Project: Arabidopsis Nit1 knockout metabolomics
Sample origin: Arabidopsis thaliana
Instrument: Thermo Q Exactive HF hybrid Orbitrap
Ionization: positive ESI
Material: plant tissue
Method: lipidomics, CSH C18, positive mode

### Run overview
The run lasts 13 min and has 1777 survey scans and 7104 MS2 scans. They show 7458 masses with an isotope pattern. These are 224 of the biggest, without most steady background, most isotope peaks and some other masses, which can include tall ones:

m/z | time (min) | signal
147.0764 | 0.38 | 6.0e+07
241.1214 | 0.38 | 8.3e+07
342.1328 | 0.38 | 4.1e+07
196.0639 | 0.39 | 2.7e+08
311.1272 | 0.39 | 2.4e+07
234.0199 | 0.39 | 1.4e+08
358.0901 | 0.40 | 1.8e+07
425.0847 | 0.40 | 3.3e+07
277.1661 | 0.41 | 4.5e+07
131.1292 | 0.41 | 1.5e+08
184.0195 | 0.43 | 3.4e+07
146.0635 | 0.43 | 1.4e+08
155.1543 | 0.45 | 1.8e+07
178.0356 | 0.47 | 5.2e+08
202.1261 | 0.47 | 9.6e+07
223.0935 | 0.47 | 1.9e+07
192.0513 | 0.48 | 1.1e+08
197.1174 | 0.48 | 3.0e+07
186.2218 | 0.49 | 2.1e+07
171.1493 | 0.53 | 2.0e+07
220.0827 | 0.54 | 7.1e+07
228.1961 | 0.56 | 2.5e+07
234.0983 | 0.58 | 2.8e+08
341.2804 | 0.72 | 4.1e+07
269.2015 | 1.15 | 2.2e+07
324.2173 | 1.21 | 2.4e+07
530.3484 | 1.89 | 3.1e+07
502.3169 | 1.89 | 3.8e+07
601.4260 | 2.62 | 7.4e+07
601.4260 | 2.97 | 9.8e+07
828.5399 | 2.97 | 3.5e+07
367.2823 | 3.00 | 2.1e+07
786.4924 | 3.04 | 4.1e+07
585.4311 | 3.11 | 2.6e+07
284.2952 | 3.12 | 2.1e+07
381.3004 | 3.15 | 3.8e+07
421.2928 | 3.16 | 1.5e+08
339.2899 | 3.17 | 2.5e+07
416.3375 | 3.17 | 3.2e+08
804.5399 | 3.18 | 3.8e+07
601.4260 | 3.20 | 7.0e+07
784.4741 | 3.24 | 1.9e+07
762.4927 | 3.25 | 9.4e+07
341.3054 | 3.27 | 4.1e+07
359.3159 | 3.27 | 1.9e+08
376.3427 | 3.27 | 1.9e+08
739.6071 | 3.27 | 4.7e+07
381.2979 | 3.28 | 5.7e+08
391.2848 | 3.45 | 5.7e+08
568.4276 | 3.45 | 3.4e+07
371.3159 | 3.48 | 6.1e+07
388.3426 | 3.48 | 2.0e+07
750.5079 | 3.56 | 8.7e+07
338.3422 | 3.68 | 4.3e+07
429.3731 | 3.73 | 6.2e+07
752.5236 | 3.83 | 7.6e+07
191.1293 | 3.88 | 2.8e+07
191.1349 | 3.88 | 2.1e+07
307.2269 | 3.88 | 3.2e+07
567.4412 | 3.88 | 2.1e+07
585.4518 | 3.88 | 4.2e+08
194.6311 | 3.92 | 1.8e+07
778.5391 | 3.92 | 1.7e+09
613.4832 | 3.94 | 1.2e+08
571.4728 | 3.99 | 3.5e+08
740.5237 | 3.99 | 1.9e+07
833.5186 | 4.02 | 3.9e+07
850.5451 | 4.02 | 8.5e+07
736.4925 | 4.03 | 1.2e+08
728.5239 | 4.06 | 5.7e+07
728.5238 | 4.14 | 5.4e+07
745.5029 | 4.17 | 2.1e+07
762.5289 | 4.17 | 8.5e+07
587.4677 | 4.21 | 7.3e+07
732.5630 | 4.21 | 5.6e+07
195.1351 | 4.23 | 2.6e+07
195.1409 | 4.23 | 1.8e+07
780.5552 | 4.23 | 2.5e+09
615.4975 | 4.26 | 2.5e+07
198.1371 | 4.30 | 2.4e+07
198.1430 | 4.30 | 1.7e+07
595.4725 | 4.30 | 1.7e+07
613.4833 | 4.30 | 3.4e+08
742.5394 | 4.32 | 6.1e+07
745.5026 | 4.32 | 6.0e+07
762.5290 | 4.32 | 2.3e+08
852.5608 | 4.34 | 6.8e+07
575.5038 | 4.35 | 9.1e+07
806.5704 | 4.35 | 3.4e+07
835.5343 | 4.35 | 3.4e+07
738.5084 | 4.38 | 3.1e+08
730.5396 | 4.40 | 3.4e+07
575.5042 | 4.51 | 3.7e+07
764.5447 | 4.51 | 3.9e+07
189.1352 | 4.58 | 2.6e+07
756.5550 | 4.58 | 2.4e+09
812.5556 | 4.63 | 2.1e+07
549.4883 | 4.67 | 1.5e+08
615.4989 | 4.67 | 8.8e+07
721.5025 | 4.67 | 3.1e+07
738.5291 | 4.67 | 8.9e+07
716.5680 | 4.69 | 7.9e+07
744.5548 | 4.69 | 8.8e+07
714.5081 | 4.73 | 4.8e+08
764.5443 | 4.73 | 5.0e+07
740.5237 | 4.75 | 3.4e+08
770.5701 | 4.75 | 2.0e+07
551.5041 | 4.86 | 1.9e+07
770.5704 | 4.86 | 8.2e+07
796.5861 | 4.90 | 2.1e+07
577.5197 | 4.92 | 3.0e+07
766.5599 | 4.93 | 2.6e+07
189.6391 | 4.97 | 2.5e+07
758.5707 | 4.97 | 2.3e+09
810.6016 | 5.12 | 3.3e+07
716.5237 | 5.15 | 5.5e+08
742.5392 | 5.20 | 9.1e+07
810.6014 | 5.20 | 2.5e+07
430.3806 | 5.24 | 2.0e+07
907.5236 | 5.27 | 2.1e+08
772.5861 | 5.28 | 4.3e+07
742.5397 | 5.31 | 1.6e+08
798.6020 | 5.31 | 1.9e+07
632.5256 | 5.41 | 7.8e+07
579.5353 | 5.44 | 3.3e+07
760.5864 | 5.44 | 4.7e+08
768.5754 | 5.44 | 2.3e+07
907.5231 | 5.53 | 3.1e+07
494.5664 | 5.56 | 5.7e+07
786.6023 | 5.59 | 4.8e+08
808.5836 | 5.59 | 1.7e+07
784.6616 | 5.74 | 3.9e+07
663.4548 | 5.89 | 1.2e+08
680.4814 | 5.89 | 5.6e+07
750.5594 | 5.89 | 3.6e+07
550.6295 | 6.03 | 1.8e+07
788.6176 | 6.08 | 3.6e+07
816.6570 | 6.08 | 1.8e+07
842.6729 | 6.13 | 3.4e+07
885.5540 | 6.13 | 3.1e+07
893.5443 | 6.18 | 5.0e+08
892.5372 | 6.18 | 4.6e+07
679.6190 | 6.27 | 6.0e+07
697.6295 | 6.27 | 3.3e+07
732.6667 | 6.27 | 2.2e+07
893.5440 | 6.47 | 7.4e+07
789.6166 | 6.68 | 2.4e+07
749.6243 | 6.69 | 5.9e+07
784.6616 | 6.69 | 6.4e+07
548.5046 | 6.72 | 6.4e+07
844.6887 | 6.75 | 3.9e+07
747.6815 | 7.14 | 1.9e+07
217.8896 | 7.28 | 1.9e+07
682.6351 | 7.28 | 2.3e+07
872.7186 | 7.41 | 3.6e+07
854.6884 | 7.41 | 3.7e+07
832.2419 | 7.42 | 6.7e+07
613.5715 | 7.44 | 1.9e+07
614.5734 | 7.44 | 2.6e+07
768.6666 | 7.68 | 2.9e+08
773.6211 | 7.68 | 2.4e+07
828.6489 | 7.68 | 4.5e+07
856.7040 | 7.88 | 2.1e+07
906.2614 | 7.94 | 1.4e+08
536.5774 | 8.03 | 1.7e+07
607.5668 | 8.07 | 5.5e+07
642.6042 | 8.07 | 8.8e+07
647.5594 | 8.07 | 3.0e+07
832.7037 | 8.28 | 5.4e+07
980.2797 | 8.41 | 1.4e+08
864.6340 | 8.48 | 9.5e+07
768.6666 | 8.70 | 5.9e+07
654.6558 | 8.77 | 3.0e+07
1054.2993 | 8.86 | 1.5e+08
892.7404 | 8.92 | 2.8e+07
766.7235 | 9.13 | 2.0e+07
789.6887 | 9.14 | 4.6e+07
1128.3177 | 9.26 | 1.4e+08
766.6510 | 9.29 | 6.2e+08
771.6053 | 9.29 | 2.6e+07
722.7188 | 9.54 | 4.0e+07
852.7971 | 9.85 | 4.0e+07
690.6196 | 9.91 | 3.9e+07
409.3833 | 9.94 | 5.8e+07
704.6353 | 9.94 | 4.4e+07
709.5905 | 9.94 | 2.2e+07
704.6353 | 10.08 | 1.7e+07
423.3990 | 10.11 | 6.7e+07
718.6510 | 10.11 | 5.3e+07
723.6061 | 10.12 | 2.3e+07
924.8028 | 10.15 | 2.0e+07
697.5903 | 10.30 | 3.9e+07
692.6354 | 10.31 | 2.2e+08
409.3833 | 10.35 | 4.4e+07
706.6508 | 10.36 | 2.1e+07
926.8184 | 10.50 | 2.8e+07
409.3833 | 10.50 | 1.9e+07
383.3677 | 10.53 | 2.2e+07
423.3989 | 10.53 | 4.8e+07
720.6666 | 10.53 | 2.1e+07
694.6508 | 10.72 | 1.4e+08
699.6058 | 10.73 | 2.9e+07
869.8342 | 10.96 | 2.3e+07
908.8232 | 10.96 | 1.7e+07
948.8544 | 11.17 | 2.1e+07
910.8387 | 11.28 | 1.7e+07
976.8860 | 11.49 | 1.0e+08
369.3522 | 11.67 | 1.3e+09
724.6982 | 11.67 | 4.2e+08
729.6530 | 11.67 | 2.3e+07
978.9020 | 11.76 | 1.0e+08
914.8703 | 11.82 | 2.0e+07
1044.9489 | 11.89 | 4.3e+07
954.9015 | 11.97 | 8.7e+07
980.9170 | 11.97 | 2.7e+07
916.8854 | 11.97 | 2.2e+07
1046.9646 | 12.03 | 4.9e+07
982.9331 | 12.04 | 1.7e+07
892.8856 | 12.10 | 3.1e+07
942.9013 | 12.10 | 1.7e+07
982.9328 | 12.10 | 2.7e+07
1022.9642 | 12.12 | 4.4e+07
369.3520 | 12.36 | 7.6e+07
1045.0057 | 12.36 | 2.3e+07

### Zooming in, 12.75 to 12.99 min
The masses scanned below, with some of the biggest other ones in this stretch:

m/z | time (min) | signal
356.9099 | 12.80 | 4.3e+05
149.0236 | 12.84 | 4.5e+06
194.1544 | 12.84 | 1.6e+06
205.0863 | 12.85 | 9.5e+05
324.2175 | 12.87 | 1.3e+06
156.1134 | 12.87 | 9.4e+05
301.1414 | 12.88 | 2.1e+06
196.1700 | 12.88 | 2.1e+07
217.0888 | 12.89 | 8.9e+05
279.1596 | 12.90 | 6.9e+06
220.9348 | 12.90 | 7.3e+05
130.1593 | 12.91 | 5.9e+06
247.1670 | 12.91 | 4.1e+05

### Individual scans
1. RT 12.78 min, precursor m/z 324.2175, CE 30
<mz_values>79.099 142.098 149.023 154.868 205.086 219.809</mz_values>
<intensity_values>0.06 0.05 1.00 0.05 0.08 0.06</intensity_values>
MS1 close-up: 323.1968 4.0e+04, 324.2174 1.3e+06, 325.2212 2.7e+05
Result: Likely Dipentyl phthalate, CCCCCOC(=O)c1ccccc1C(=O)OCCCCC or a close isomer (C18H26O4, [M+NH4]+). Class: Benzene and substituted derivatives. This scan alone may not settle the call.
Annotated peaks: 149.023: C8H5O3+

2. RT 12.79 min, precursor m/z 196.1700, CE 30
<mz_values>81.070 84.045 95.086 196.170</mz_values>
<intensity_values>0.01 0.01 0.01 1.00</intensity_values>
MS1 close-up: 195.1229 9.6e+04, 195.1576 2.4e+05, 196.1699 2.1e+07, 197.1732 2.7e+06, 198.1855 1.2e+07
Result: Composition C12H22NO+; not identified further.
Annotated peaks: 81.070: C6H9+; 84.045: C4H6NO+; 95.086: C7H11+; 196.170: C12H22NO+ precursor

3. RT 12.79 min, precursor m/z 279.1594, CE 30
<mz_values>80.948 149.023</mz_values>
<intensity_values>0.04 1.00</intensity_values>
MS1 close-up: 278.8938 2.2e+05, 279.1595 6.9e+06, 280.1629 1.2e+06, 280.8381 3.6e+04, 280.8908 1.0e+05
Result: Tentatively Dibutyl phthalate, CCCCOC(=O)c1ccccc1C(=O)OCCCC or a related isomer (C16H22O4, [M+H]+). Class: Benzene and substituted derivatives.
Chance of each structure for C16H22O4 [M+H]+: Dibutyl phthalate, CCCCOC(=O)c1ccccc1C(=O)OCCCC 0.41; Octyl hydrogen phthalate, CCCCCCCCOC(=O)c1ccccc1C(=O)O 0.04; Diisobutyl phthalate, CC(C)COC(=O)c1ccccc1C(=O)OCC(C)C 0.03; something else 0.52
Annotated peaks: 149.023: C8H5O3+

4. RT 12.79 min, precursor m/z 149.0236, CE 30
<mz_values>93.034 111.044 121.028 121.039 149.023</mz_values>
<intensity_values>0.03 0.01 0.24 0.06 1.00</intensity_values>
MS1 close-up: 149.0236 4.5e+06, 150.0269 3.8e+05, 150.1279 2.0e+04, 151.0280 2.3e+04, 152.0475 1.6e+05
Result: Composition C8H5O3+; not identified further.
Annotated peaks: 93.034: C6H5O+; 121.028: C7H5O2+; 149.023: C8H5O3+ precursor

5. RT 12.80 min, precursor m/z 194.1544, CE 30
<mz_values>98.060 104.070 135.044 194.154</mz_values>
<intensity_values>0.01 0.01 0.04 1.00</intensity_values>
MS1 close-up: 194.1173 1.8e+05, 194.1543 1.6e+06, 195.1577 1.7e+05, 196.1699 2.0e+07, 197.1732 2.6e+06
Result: Composition C12H20NO+; not identified further. This scan alone may not settle the call.

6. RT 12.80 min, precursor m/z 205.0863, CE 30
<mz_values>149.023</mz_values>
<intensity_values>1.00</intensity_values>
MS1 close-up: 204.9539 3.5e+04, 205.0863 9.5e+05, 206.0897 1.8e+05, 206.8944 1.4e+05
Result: Composition C12H13O3+; not identified further.
Chance of each structure for C12H14O4 [M+H-H2O]+: Diethyl phthalate, CCOC(=O)c1ccccc1C(=O)OCC 0.27; something else 0.73
Annotated peaks: 149.023: C8H5O3+

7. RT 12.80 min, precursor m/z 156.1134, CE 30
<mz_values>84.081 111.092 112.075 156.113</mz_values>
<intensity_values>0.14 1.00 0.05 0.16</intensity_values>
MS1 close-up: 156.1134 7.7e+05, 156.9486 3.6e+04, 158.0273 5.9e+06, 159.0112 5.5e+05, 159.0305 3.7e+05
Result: C7H14N3O+; most likely C7H13N3O as [M+H]+. No structure assigned. Class: Carboxylic acids and derivatives.
Annotated peaks: 84.081: C5H10N+; 111.092: C6H11N2+; 112.075: C6H10NO+; 156.113: C7H14N3O+ precursor

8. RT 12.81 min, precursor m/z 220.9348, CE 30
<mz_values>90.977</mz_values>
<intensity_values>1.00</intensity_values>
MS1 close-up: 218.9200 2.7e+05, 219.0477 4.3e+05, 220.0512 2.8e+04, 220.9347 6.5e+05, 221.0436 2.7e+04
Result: Reads as inorganic or metal-containing ion.

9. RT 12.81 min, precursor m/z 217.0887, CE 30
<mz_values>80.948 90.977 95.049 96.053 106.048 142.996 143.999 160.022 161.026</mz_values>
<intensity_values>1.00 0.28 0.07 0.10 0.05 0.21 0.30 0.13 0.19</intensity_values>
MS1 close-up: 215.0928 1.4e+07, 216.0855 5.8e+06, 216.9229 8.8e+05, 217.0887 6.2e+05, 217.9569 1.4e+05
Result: Low-mass fragments fit 95.049 C6H7O+. No confident formula. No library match. The spectrum may be mixed.

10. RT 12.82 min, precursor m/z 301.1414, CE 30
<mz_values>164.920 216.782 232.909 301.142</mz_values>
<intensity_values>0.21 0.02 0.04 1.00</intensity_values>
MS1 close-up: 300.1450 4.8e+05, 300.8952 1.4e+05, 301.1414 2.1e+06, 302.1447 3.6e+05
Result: Composition C16H22NaO4+; not identified further. Another ion of the same compound would help confirm this.

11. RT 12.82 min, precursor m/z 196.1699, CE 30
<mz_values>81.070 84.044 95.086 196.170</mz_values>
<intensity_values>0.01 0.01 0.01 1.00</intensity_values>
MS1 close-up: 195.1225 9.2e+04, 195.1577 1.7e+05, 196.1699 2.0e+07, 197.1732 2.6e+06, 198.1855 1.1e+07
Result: Composition C12H22NO+; not identified further.
Annotated peaks: 81.070: C6H9+; 84.044: C4H6NO+; 95.086: C7H11+; 196.170: C12H22NO+ precursor

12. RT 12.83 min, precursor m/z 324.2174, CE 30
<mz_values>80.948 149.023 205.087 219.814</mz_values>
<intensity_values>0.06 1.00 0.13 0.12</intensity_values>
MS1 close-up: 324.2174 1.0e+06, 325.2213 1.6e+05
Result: C18H30NO4+; most likely C18H26O4 as [M+NH4]+. No structure assigned. Class: Benzene and substituted derivatives.
Chance of each structure for C18H26O4 [M+NH4]+: 1-O-butyl 2-O-hexyl benzene-1,2-dicarboxylate, CCCCCCOC(=O)c1ccccc1C(=O)OCCCC 0.12; something else 0.88
Annotated peaks: 149.023: C8H5O3+

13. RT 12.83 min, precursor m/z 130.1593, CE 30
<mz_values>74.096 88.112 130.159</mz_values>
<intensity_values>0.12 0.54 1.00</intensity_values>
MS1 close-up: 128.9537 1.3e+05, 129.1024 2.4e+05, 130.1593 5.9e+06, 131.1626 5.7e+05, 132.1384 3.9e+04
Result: Composition C8H20N+; not identified further. Class: Organonitrogen compounds.
Annotated peaks: 74.096: C4H12N+; 88.112: C5H14N+; 130.159: C8H20N+ precursor

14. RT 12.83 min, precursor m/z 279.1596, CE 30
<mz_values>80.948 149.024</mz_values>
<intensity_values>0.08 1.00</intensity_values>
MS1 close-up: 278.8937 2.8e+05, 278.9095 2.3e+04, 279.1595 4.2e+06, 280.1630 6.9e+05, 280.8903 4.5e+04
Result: Tentatively Dibutyl phthalate, CCCCOC(=O)c1ccccc1C(=O)OCCCC or a related isomer (C16H22O4, [M+H]+). Class: Benzene and substituted derivatives.
Chance of each structure for C16H22O4 [M+H]+: Dibutyl phthalate, CCCCOC(=O)c1ccccc1C(=O)OCCCC 0.41; something else 0.59
Annotated peaks: 149.024: C8H5O3+

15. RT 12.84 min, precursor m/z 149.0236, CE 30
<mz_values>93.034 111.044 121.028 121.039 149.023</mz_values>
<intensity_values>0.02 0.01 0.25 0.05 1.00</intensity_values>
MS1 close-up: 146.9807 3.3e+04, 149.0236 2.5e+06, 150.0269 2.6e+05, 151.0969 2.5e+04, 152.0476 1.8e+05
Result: Composition C8H5O3+; not identified further.
Annotated peaks: 93.034: C6H5O+; 121.028: C7H5O2+; 149.023: C8H5O3+ precursor

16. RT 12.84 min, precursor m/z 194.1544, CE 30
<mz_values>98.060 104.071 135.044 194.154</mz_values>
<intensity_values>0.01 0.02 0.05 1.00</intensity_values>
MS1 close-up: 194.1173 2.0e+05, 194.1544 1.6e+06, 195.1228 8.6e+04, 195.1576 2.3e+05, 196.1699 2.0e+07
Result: Composition C12H20NO+; not identified further. This scan alone may not settle the call.

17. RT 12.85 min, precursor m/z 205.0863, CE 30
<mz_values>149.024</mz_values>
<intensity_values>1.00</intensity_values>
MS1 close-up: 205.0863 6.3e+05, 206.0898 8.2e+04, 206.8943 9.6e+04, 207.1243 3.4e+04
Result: Composition C12H13O3+; not identified further.
Annotated peaks: 149.024: C8H5O3+

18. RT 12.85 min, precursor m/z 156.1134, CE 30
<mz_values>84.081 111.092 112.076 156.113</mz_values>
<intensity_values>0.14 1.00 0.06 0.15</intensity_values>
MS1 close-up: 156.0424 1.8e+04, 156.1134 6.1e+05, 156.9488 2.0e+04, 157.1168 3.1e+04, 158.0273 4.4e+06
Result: C7H14N3O+; most likely C7H13N3O as [M+H]+. No structure assigned. Class: Carboxylic acids and derivatives.
Annotated peaks: 84.081: C5H10N+; 111.092: C6H11N2+; 112.076: C6H10NO+; 156.113: C7H14N3O+ precursor

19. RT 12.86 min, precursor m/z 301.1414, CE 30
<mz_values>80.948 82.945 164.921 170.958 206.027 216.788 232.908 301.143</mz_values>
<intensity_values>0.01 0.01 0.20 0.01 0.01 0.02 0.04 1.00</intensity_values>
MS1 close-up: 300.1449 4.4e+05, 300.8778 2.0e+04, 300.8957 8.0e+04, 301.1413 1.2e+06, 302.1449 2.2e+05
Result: Composition C16H22NaO4+; not identified further. Another ion of the same compound would help confirm this.

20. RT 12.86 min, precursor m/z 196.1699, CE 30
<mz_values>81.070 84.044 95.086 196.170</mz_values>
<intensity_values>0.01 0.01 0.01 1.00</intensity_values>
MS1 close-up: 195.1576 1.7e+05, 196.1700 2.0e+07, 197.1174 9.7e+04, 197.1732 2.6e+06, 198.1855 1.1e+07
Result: Composition C12H22NO+; not identified further.
Annotated peaks: 81.070: C6H9+; 84.044: C4H6NO+; 95.086: C7H11+; 196.170: C12H22NO+ precursor

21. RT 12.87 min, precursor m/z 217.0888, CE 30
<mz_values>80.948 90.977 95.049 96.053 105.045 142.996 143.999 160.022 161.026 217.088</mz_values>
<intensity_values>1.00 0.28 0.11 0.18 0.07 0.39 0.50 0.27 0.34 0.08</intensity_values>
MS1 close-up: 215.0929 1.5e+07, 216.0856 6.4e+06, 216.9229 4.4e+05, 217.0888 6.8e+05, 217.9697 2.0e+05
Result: Mass differences fit C4H8 to 161.026. Low-mass fragments fit 95.049 C6H7O+. No confident formula. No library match.

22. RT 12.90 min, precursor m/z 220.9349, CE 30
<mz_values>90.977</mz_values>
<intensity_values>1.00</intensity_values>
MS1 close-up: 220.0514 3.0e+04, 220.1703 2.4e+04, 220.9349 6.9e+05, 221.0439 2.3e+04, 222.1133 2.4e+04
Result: Reads as inorganic or metal-containing ion.

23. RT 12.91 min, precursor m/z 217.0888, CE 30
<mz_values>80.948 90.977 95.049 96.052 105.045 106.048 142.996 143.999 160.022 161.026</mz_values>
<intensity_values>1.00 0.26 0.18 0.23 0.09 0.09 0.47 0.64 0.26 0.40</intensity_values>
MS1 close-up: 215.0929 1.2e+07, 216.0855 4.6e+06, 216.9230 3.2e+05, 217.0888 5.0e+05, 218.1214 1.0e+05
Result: Mass differences fit C4H8 to 161.026. Low-mass fragments fit 95.049 C6H7O+. No confident formula. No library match.

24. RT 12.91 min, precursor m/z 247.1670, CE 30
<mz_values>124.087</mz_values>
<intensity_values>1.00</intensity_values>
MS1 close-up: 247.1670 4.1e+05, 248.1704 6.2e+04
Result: Ion formula probably C12H19N6+.
Annotated peaks: 124.087: C6H10N3+

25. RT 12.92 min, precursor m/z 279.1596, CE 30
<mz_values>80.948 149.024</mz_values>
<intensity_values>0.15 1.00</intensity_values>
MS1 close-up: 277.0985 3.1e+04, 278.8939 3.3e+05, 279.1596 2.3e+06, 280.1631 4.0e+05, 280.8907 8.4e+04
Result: Tentatively Dibutyl phthalate, CCCCOC(=O)c1ccccc1C(=O)OCCCC or a related isomer (C16H22O4, [M+H]+). Class: Benzene and substituted derivatives.
Annotated peaks: 149.024: C8H5O3+

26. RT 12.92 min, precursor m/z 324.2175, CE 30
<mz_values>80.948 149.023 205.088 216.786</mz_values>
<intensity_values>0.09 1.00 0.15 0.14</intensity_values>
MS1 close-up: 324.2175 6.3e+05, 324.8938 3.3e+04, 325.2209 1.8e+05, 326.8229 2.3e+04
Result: Likely Dipentyl phthalate, CCCCCOC(=O)c1ccccc1C(=O)OCCCCC or a close isomer (C18H26O4, [M+NH4]+). Class: Benzene and substituted derivatives.
Annotated peaks: 149.023: C8H5O3+

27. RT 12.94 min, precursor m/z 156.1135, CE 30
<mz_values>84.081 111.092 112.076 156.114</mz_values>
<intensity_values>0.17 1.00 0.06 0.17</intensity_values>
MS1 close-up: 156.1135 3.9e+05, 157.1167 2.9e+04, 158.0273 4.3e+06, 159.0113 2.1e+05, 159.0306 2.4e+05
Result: C7H14N3O+; most likely C7H13N3O as [M+H]+. No structure assigned. Class: Carboxylic acids and derivatives.
Annotated peaks: 84.081: C5H10N+; 111.092: C6H11N2+; 112.076: C6H10NO+; 156.114: C7H14N3O+ precursor

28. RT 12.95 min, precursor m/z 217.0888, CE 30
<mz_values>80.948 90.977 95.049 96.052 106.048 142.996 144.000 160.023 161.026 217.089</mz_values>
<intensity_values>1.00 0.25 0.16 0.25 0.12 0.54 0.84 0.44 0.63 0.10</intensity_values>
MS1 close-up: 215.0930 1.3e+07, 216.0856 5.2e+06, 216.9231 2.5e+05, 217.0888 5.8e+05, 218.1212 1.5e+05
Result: Mass differences fit C4H8 to 161.026. Low-mass fragments fit 95.049 C6H7O+. No confident formula. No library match.

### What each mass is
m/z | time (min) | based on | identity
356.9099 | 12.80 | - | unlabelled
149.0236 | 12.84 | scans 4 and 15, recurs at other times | C8H5O3+ (perhaps background, or a peak's tail)
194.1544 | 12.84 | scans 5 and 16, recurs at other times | probably C12H20NO+ (perhaps background, or a peak's tail)
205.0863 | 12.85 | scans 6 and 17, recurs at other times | C12H13O3+ (perhaps background, or a peak's tail)
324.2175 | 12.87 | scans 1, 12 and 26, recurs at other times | likely Dipentyl phthalate or an isomer, C18H26O4 [M+NH4]+, usually a lab contaminant (perhaps background, or a peak's tail)
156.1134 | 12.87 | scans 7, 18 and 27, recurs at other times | probably C7H13N3O [M+H]+ (perhaps background, or a peak's tail)
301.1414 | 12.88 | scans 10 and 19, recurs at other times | probably C16H22NaO4+ (perhaps background, or a peak's tail)
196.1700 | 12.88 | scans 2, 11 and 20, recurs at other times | C12H22NO+ (perhaps background, or a peak's tail)
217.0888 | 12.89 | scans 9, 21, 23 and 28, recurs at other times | unlabelled (perhaps background, or a peak's tail)
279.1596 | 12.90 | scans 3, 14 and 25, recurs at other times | tentatively Dibutyl phthalate or an isomer, C16H22O4 [M+H]+, usually a lab contaminant (perhaps background, or a peak's tail)
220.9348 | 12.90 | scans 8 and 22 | probably an inorganic or metal-containing ion
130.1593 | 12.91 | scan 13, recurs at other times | C8H20N+ (perhaps background, or a peak's tail)
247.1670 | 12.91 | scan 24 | tentatively C12H19N6+